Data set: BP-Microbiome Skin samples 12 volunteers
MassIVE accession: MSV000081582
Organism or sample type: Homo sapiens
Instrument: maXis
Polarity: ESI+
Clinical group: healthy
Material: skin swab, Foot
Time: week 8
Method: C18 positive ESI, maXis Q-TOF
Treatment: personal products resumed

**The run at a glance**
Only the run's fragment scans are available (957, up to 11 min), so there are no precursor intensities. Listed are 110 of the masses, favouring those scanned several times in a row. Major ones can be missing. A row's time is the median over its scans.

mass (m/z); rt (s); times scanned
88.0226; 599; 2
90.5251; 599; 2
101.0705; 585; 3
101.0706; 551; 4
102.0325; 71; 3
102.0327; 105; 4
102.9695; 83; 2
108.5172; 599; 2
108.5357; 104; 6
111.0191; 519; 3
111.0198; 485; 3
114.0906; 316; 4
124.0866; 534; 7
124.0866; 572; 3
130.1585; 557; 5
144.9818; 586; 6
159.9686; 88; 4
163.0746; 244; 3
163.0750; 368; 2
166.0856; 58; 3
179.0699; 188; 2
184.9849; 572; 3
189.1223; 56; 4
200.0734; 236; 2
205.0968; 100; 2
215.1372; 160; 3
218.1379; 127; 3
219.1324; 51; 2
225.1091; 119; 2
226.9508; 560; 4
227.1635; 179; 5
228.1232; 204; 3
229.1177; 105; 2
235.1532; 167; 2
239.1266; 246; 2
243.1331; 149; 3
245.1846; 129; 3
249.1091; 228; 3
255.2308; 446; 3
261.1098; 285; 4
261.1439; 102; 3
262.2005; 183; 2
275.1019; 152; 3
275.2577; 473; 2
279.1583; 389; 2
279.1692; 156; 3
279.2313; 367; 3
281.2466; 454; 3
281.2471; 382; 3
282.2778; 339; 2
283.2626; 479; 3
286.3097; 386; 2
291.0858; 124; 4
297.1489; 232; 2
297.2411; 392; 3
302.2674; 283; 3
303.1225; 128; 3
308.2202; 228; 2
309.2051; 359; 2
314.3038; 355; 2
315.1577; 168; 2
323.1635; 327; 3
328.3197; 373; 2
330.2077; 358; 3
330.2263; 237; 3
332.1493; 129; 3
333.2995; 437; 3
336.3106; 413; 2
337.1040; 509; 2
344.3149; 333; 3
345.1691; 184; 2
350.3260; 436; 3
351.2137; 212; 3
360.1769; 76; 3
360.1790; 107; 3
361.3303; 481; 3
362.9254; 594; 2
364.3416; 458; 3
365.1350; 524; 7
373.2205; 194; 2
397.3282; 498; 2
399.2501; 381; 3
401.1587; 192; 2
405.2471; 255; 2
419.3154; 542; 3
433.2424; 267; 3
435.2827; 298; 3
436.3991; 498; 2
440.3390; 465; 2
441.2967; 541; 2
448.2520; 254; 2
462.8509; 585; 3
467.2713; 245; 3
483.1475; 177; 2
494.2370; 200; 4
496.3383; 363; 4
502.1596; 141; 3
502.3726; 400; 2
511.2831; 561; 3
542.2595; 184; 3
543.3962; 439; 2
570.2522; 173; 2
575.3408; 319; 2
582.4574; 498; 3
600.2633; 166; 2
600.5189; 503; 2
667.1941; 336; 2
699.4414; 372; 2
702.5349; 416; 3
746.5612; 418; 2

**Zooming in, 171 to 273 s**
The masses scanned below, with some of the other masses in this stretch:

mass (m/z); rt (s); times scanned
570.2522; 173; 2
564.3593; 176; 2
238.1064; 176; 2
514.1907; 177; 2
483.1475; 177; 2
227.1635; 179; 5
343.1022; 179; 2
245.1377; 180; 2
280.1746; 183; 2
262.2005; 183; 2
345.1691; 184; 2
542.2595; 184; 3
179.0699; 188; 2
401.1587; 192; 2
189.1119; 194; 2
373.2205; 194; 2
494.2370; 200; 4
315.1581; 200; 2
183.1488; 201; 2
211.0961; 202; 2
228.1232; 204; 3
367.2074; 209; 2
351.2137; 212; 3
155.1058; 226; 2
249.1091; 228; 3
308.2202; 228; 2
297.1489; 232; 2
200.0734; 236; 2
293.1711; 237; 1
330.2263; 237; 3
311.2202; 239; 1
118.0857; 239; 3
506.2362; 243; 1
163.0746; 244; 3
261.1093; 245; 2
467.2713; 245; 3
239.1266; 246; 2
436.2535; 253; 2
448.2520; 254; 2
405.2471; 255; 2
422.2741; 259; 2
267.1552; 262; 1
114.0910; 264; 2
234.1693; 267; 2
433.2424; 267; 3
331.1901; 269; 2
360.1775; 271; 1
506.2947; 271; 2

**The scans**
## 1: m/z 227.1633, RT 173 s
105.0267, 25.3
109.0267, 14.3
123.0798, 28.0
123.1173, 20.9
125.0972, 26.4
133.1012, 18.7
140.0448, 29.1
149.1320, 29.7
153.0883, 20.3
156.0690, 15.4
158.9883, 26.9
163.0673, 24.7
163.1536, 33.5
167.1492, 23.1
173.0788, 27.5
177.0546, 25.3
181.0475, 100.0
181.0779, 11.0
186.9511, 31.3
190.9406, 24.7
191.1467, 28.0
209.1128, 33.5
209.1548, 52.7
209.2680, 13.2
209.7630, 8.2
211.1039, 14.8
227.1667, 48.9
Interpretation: Ion formula C13H23O3+; adduct and structure open. This scan alone may not settle the call. Some main peaks are unassigned, so the spectrum may be mixed.

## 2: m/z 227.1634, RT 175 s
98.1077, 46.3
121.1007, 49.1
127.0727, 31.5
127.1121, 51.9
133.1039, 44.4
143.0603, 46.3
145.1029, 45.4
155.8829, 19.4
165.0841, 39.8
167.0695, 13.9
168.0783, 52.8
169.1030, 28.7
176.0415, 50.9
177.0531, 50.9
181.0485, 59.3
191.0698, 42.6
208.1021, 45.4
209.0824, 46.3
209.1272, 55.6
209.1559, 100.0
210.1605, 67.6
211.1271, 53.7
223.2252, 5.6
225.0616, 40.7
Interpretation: Ion formula C13H23O3+; adduct and structure open. This scan alone may not settle the call. Some main peaks are unassigned, so the spectrum may be mixed.

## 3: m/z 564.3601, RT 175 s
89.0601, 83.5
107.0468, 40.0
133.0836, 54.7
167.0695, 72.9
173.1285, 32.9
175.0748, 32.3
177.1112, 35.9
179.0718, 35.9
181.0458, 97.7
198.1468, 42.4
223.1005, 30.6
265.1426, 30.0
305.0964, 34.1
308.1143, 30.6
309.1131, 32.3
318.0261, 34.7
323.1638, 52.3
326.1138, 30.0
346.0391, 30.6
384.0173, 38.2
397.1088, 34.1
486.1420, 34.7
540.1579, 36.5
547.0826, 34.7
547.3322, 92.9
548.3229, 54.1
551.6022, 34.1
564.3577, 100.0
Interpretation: Tentative composition C24H54NO13+. Some main peaks are unassigned, so the spectrum may be mixed.

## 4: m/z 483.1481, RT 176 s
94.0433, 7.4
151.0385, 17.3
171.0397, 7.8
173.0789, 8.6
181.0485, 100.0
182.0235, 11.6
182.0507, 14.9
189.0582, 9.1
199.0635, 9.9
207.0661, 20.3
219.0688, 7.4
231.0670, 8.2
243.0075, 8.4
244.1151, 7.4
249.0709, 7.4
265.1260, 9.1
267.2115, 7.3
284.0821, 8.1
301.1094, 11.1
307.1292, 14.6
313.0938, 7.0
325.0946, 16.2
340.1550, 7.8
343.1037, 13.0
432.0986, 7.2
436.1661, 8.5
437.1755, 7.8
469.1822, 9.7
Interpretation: Tentative composition C22H27O12+. This ion alone may not settle the call. Confidence 0.79.
Annotated peaks:
343.1037 C15H19O9+
313.0938 C14H17O8+
301.1094 C17H17O5+
265.1260 C11H21O7+
231.0670 C13H11O4+
207.0661 C11H11O4+
181.0485 C9H9O4+
151.0385 C8H7O3+

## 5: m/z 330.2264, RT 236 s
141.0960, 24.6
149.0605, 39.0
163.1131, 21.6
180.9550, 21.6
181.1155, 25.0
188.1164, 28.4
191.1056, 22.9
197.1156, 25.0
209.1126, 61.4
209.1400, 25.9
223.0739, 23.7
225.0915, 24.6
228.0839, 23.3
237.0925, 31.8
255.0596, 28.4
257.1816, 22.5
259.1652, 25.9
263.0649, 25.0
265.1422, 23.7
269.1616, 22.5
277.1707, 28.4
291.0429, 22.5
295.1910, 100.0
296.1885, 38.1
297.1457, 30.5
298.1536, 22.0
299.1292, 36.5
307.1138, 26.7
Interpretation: Tentative composition C17H32NO5+. Some main peaks are unassigned, so the spectrum may be mixed.

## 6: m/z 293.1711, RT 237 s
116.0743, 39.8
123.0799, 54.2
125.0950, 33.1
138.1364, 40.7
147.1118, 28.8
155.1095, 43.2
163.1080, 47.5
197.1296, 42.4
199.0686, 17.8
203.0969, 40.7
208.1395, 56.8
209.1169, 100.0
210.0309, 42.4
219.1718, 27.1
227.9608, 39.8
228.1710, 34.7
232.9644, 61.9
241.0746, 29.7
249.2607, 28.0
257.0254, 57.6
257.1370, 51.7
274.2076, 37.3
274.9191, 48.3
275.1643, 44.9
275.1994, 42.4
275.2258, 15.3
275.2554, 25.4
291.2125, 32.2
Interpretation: Mass differences fit C2H2O3 to 219.1718, C6H10O4 to 147.1118. By mass alone: 147.1118 C6H15N2O2+.

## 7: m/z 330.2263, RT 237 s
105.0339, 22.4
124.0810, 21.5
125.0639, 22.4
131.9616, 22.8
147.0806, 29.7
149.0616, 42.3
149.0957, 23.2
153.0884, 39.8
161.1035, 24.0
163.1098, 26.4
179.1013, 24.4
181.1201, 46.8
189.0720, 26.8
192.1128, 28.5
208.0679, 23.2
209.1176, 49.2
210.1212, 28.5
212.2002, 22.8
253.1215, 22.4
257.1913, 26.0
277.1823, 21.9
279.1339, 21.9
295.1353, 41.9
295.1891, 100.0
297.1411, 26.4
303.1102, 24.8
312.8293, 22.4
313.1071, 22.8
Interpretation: Tentative composition C17H32NO5+. This scan alone may not settle the call. Some main peaks are unassigned, so the spectrum may be mixed.

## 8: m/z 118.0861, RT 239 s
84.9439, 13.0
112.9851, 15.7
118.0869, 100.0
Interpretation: Tentative composition C5H12NO2+. This scan alone may not settle the call.

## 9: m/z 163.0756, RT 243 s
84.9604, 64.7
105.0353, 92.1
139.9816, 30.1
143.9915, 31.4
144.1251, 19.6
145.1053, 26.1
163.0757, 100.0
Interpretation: Ion formula C10H11O2+; adduct and structure open. This scan alone may not settle the call. Some main peaks are unassigned, so the spectrum may be mixed.

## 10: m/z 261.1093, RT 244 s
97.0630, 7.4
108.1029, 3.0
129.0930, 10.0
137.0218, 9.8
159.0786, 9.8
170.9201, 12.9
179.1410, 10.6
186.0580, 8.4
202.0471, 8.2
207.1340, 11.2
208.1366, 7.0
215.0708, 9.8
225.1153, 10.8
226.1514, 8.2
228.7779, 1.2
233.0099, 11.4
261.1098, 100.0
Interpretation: Tentative composition C13H18NaO4+. This scan alone may not settle the call.

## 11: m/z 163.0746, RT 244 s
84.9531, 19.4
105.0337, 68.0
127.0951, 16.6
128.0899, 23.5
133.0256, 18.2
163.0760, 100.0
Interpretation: Tentative composition C10H11O2+.

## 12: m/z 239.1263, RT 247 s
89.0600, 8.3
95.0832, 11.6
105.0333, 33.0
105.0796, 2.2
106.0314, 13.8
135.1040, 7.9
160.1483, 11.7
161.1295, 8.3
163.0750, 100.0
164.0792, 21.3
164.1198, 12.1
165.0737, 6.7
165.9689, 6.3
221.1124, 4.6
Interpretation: C13H19O4+; most likely C13H18O4 as [M+H]+. No structure assigned. Confidence 0.93. Likely class: Benzene and substituted derivatives. This scan alone may not settle the call.
Annotated peaks:
163.0750 C10H11O2+ (C3H8O2 lost)
105.0333 C7H5O+
89.0600 C4H9O2+

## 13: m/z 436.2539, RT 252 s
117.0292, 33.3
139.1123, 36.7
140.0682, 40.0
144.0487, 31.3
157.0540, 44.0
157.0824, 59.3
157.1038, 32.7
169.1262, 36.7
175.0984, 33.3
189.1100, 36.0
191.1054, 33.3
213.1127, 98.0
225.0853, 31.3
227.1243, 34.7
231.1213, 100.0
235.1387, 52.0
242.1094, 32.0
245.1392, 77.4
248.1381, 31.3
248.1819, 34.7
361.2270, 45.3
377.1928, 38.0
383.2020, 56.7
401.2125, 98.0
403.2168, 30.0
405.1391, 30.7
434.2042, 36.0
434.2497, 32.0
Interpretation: Ion formula C20H38NO9+; adduct and structure open. This scan alone may not settle the call.

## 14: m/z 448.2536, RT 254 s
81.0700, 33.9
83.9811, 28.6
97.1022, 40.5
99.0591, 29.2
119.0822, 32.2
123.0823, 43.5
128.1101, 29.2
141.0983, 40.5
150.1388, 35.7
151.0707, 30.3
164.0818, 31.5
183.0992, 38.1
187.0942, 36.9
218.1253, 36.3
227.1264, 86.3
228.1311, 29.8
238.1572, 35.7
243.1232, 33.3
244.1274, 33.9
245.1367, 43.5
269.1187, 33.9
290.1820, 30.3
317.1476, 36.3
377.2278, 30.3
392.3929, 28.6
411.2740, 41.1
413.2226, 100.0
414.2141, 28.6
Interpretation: By mass alone: 97.1022 C7H13+, 81.0700 C6H9+.

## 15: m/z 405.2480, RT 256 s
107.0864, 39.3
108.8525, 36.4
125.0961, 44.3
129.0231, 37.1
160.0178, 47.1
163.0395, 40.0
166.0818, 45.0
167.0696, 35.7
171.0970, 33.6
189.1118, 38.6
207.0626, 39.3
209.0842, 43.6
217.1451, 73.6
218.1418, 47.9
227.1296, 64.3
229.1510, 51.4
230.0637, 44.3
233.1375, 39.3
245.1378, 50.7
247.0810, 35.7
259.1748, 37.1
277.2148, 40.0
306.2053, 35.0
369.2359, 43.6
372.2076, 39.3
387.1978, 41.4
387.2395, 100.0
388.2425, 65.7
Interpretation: Tentative composition C21H35F2O5+. This scan alone may not settle the call.

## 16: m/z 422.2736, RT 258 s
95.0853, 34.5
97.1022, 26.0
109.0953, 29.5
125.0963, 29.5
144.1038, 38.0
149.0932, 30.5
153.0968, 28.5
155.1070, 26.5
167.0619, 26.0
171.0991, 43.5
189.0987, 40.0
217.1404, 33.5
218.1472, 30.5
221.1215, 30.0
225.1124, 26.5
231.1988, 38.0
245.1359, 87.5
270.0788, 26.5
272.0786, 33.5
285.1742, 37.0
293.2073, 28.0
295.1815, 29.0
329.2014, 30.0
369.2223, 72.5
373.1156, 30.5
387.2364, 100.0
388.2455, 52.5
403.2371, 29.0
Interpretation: Tentative composition C21H38F2NO5+. This scan alone may not settle the call. Confidence 0.71.
Annotated peaks:
388.2455 C20H35FNO5+ (CH3F lost)
387.2364 C21H33F2O4+ (H2O + NH3 lost)
369.2223 C21H31F2O3+ (2 H2O + NH3 lost)
293.2073 C19H27F2+
171.0991 C10H13F2+
155.1070 C9H15O2+
125.0963 C8H13O+
97.1022 C7H13+
95.0853 C7H11+

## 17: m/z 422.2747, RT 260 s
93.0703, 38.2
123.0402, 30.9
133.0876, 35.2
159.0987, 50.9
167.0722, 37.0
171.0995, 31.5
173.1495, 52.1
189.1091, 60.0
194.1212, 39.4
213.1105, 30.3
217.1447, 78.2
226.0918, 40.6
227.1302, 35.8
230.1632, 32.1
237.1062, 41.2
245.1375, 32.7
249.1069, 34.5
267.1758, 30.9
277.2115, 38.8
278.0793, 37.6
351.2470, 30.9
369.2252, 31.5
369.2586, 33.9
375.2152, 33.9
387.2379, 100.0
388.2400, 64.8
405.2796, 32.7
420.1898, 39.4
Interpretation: Ion formula C20H40NO8+; adduct and structure open. This scan alone may not settle the call. Some main peaks are unassigned, so the spectrum may be mixed.

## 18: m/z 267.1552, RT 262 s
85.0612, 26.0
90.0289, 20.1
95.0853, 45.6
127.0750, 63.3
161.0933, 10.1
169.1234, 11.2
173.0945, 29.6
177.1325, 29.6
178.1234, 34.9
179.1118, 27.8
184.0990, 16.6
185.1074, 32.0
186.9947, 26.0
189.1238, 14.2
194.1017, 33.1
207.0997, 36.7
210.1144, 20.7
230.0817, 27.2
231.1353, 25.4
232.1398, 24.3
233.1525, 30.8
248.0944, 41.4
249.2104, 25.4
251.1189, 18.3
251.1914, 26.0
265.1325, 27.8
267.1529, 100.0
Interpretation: Mass differences fit 2 H2O to 231.1353.

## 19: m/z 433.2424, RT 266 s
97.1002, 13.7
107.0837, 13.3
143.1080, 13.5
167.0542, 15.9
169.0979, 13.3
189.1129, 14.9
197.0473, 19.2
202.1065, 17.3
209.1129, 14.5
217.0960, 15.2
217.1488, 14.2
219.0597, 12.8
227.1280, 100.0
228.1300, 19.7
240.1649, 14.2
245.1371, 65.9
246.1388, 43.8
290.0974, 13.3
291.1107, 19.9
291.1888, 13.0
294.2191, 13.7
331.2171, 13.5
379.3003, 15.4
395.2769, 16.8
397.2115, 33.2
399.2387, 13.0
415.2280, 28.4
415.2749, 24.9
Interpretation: Tentative composition C21H37O9+. This scan alone may not settle the call. Some main peaks are unassigned, so the spectrum may be mixed.

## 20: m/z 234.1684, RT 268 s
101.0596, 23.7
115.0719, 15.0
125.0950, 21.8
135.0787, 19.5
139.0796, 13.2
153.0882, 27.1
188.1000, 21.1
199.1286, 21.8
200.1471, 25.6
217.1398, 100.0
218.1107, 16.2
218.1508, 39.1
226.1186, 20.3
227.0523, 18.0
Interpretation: Ion formula C11H24NO4+; adduct and structure open. This scan alone may not settle the call.

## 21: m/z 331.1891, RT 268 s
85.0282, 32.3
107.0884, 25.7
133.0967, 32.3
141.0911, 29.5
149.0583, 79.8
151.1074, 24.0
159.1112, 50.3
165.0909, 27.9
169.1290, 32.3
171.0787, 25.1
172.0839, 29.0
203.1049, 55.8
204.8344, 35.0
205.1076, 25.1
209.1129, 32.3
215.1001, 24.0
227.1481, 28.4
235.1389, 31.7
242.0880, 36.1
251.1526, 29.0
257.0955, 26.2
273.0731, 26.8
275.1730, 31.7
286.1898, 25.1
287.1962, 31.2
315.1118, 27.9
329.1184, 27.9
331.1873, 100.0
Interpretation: Tentative composition C20H27O4+. This scan alone may not settle the call. Some main peaks are unassigned, so the spectrum may be mixed.

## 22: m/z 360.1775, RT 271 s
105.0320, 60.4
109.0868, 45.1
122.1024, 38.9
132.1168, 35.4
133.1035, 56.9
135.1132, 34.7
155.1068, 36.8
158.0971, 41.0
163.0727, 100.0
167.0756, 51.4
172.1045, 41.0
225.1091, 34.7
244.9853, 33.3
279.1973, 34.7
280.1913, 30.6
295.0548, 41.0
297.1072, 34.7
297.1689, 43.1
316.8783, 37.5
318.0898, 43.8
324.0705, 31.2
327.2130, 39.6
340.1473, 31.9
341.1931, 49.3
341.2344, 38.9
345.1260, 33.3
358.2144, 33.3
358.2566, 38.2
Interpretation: By mass alone: 158.0971 C11H12N+.

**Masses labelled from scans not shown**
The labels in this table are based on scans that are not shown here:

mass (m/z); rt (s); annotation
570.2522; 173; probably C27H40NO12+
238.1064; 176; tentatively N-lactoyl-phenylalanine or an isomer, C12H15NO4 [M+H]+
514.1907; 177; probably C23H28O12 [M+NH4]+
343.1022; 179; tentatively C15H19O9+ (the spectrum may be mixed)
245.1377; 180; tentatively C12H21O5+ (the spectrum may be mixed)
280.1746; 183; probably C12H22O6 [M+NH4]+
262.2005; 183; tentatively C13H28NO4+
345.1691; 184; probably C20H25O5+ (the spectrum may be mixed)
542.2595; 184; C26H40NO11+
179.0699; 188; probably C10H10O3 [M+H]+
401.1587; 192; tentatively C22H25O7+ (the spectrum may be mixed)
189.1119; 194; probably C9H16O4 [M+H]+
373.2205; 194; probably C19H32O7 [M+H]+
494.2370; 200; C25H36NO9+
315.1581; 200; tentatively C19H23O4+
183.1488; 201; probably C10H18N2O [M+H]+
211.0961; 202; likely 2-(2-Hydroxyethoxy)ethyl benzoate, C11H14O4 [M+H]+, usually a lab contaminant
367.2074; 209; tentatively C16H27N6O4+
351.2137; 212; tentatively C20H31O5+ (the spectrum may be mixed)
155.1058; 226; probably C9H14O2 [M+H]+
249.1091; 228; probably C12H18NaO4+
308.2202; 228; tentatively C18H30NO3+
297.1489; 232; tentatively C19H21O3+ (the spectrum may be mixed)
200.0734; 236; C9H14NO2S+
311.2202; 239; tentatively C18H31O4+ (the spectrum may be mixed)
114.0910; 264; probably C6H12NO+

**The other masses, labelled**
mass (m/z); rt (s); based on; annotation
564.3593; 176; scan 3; tentatively C24H54NO13+ (the spectrum may be mixed)
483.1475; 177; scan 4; tentatively C22H27O12+
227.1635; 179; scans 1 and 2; probably C13H23O3+ (the spectrum may be mixed)
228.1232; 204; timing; probably [M+NH4]+ of the molecule that gives 211.0961 (likely 2-(2-Hydroxyethoxy)ethyl benzoate), usually a lab contaminant
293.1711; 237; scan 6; unlabelled
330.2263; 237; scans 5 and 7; tentatively C17H32NO5+ (the spectrum may be mixed)
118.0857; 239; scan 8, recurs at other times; tentatively C5H12NO2+ (perhaps background, or a peak's tail)
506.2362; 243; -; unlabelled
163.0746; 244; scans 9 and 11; probably C10H11O2+ (the spectrum may be mixed)
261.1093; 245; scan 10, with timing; probably [M+Na]+ of the molecule that gives 239.1266 (C13H18O4)
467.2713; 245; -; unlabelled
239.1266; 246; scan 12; probably C13H18O4 [M+H]+
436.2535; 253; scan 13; probably C20H38NO9+
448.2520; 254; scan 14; unlabelled
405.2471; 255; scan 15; tentatively C21H35F2O5+
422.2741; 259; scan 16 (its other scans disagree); tentatively C21H38F2NO5+
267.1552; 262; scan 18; unlabelled
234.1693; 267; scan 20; probably C11H24NO4+
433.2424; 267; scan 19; tentatively C21H37O9+ (the spectrum may be mixed)
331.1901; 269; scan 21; tentatively C20H27O4+ (the spectrum may be mixed)
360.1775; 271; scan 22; unlabelled
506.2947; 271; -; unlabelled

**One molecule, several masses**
- At 202 s, 2 masses probably come from one molecule, likely 2-(2-Hydroxyethoxy)ethyl benzoate (C11H14O4), usually a lab contaminant: 211.0961 [M+H]+ and 228.1232 [M+NH4]+.
- At 246 s, 2 masses probably come from one molecule, C13H18O4: 239.1266 [M+H]+ and 261.1093 [M+Na]+.